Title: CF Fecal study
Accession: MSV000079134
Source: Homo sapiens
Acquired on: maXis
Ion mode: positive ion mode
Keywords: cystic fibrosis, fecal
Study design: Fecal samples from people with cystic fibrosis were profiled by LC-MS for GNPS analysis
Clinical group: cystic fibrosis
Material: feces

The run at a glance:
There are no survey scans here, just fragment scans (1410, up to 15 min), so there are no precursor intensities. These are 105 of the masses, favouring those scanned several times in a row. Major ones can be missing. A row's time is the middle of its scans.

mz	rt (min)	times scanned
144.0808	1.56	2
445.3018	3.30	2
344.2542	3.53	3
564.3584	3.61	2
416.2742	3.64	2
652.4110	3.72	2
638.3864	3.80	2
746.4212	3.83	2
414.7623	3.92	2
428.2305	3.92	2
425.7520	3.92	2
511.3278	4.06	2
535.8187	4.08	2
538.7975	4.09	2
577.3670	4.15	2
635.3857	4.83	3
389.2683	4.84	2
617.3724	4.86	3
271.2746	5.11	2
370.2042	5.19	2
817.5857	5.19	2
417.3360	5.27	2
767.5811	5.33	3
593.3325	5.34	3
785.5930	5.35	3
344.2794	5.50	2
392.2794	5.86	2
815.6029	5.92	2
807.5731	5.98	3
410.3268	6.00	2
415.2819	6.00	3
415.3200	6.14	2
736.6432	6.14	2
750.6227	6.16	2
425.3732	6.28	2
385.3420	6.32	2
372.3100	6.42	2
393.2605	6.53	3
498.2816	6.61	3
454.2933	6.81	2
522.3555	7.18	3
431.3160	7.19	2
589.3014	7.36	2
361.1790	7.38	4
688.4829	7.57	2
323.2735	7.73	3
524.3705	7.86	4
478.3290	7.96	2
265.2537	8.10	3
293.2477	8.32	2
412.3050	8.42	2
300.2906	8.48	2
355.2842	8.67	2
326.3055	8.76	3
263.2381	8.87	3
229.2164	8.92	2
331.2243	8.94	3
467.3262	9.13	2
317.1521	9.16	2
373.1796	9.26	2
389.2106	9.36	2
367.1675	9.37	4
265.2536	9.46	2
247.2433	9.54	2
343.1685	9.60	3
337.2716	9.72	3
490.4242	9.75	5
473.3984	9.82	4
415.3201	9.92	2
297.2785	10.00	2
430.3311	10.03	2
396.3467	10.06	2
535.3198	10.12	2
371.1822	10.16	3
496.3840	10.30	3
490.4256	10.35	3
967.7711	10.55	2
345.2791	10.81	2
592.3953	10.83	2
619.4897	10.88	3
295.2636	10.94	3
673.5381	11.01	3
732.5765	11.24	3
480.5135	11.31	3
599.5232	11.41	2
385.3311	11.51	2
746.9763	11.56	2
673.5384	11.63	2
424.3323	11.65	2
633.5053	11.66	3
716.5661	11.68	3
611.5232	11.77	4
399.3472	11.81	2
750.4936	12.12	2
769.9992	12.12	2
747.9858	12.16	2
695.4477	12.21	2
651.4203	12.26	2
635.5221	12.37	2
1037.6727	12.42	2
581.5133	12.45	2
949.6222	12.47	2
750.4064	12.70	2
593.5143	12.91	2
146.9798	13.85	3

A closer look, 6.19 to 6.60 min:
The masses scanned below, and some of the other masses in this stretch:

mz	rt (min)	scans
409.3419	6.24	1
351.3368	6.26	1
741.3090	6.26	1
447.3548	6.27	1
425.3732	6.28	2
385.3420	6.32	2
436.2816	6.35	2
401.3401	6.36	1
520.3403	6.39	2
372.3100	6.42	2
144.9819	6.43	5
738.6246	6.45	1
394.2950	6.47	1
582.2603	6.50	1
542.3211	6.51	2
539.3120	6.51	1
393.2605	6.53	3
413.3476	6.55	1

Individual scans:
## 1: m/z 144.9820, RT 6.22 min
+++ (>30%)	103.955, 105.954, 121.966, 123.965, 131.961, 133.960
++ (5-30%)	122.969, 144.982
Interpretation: Reads as inorganic or metal-containing ion.

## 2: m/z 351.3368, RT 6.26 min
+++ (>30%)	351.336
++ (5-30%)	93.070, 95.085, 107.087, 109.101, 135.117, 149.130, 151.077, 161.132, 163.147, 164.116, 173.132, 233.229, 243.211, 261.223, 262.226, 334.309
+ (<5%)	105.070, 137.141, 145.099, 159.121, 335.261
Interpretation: Ion formula C22H43N2O+; adduct and structure open.

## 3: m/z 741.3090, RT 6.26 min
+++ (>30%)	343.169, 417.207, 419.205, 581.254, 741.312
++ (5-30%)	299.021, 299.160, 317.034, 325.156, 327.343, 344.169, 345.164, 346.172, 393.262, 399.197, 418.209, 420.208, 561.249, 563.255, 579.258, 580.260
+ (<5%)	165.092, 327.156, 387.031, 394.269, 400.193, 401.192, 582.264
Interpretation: Precursor loses C6H10O5 to 579.258. Fragments with one fitting formula: 165.092 C10H13O2+.

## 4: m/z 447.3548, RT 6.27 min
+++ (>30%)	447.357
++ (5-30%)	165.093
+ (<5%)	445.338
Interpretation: Ion formula C25H48N2NaO3+; adduct and structure open. This ion alone may not settle the call.

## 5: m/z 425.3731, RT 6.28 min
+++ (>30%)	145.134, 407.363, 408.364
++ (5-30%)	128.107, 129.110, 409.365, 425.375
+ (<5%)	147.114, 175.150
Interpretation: Ion C25H49N2O3+, likely [M+H]+ of C25H48N2O3; structure open.
Peaks: m/z 128.107 C7H14NO+ | m/z 145.134 C7H17N2O+ | m/z 407.363 C25H47N2O2+ (loss of H2O) | m/z 425.375 C25H49N2O3+ precursor

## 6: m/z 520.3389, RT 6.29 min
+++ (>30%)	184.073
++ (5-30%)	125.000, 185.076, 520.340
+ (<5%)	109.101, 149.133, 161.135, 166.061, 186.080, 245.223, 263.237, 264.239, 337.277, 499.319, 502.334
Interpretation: Ion C26H51NO7P+, likely [M+H]+ of C26H50NO7P; structure open.
Peaks: m/z 125.000 C2H6O4P+ | m/z 184.073 C5H15NO4P+ | m/z 520.340 C26H51NO7P+ precursor

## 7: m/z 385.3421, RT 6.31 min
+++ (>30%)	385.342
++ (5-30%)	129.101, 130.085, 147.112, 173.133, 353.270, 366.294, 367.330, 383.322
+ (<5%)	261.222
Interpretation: Ion formula C22H45N2O3+; adduct and structure open.

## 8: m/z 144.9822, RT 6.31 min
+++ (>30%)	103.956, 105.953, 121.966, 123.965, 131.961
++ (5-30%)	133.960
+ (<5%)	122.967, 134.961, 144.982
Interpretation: Reads as inorganic or metal-containing ion.

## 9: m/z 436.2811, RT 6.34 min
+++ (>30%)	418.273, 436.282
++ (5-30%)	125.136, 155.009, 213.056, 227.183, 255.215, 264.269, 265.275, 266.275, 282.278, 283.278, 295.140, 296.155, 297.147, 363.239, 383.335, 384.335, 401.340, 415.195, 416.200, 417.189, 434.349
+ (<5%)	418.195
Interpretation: Ion formula probably C21H43NO6P+. A better scan would help confirm this.

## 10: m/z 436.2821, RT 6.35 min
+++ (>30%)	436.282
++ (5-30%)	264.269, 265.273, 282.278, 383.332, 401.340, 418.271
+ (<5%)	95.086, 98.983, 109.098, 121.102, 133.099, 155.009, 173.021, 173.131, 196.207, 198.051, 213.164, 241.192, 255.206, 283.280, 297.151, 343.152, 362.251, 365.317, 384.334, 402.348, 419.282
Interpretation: Ion formula probably C21H43NO6P+.

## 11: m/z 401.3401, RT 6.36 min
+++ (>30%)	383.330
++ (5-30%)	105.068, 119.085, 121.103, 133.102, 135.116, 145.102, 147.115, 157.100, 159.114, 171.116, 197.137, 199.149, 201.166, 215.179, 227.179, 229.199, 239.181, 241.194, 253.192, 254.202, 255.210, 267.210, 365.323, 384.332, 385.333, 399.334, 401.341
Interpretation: Ion formula C27H45O2+; adduct and structure open. Likely class: Steroids and steroid derivatives.
Peaks: m/z 119.085 C9H11+ | m/z 133.102 C10H13+ | m/z 135.116 C10H15+ | m/z 145.102 C11H13+ | m/z 171.116 C13H15+ | m/z 199.149 C15H19+ | m/z 215.179 C16H23+ | m/z 227.179 C17H23+ | m/z 241.194 C18H25+ | m/z 255.210 C19H27+ | m/z 383.330 C27H43O+ (loss of H2O)
Possible structures for C27H44O2 [M+H]+ (probability): 0.27 alfacalcidol, C=C1C(=CC=C2CCCC3(C)C2CCC3C(C)CCCC(C)C)CC(O)CC1O | 0.09 7-Dehydrocholesterol 5,6-oxide, CC(C)CCCC(C)C1CCC2C3=CC4OC45CC(O)CCC5(C)C3CCC21C | 0.09 Cholesta-5,7-diene-1,3-diol, CC(C)CCCC(C)C1CCC2C3=CC=C4CC(O)CC(O)C4(C)C3CCC21C | 0.06 Colestolone, CC(C)CCCC(C)C1CC(=O)C2=C3CCC4CC(O)CCC4(C)C3CCC21C | 0.49 not listed

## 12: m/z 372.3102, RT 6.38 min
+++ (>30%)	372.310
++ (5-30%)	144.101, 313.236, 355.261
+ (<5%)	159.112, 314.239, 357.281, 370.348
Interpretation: Ion formula probably C21H42NO4+.

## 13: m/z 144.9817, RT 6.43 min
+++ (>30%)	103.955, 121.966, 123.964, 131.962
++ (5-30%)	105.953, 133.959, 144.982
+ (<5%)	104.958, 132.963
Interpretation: Reads as inorganic or metal-containing ion.

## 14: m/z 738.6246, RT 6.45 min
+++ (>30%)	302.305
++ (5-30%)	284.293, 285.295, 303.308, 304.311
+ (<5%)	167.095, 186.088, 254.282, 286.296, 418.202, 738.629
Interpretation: Likely the lipid HexCer 38:1;O2 (C44H85NO8, [M+H-H2O]+).
Peaks: m/z 284.293 C18H38NO+ | m/z 302.305 C18H40NO2+ | m/z 738.629 C44H84NO7+ precursor

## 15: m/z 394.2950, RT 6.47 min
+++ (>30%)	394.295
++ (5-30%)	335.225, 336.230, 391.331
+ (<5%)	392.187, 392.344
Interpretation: Ion formula probably C23H40NO4+. A better scan would help confirm this.

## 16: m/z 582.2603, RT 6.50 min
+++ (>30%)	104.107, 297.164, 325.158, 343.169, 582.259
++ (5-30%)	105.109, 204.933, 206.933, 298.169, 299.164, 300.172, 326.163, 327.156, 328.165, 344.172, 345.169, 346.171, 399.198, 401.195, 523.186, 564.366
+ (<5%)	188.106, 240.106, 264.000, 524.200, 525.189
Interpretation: Precursor loses C3H9N to 523.186. Fragments with one fitting formula: 104.107 C5H14NO+. Possible markers: 104.107 (choline).

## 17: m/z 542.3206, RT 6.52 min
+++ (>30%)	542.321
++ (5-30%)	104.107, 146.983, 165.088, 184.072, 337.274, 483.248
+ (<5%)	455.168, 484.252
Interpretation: Ion C26H50NNaO7P+, likely [M+Na]+ of C26H50NO7P; structure open. Likely class: Glycerophospholipids.
Peaks: m/z 104.107 C5H14NO+ | m/z 165.088 C8H14NaO2+ | m/z 337.274 C21H37O3+ | m/z 483.248 C23H41NaO7P+ (loss of C3H9N) | m/z 542.321 C26H50NNaO7P+ precursor

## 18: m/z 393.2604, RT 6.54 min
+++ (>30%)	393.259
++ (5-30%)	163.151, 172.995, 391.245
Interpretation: Ion formula probably C21H38NaO5+.

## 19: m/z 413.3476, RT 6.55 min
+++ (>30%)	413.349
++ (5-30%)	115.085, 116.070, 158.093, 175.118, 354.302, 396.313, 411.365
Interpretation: [M+H]+ of C22H44N4O3; a weak lead is C16:0 N-Acyl Arginine, CCCCCCCCCCCCCCCC(=O)NC(CCCN=C(N)N)C(=O)O or something close to it. Likely class: Carboxylic acids and derivatives.
Peaks: m/z 116.070 C5H10NO2+ | m/z 158.093 C6H12N3O2+ | m/z 175.118 C6H15N4O2+ | m/z 413.349 C22H45N4O3+ precursor

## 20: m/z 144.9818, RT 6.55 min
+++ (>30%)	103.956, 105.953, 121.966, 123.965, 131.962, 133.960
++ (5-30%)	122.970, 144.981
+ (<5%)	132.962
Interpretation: Reads as inorganic or metal-containing ion.

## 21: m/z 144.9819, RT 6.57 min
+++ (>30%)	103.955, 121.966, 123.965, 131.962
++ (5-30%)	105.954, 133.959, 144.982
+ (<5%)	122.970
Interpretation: Reads as inorganic or metal-containing ion.

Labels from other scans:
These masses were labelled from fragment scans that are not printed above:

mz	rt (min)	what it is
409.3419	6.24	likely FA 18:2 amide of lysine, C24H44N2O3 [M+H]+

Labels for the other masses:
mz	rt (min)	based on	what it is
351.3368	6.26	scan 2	probably C22H43N2O+
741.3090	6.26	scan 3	unknown
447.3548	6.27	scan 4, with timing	probably [M+Na]+ of the molecule that gives 425.3732 (C25H48N2O3)
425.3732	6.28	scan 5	probably C25H48N2O3 [M+H]+
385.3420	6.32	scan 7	probably C22H45N2O3+
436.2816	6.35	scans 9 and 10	tentatively C21H43NO6P+
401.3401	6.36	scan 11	C27H45O2+
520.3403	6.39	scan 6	probably C26H50NO7P [M+H]+
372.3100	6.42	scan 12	tentatively C21H42NO4+
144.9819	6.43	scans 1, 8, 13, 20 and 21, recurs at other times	probably an inorganic or metal-containing ion (perhaps background, or a peak's tail)
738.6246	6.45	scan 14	likely HexCer 38:1;O2, C44H85NO8 [M+H-H2O]+
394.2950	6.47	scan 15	tentatively C23H40NO4+
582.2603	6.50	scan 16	unknown
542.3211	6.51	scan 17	probably C26H50NO7P [M+Na]+
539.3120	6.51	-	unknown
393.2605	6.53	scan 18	tentatively C21H38NaO5+
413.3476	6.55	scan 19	tentatively C16:0 N-Acyl Arginine or an isomer, C22H44N4O3 [M+H]+

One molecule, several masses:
- At 6.28 min, 2 masses probably come from one molecule, C25H48N2O3: 425.3732 [M+H]+ and 447.3548 [M+Na]+.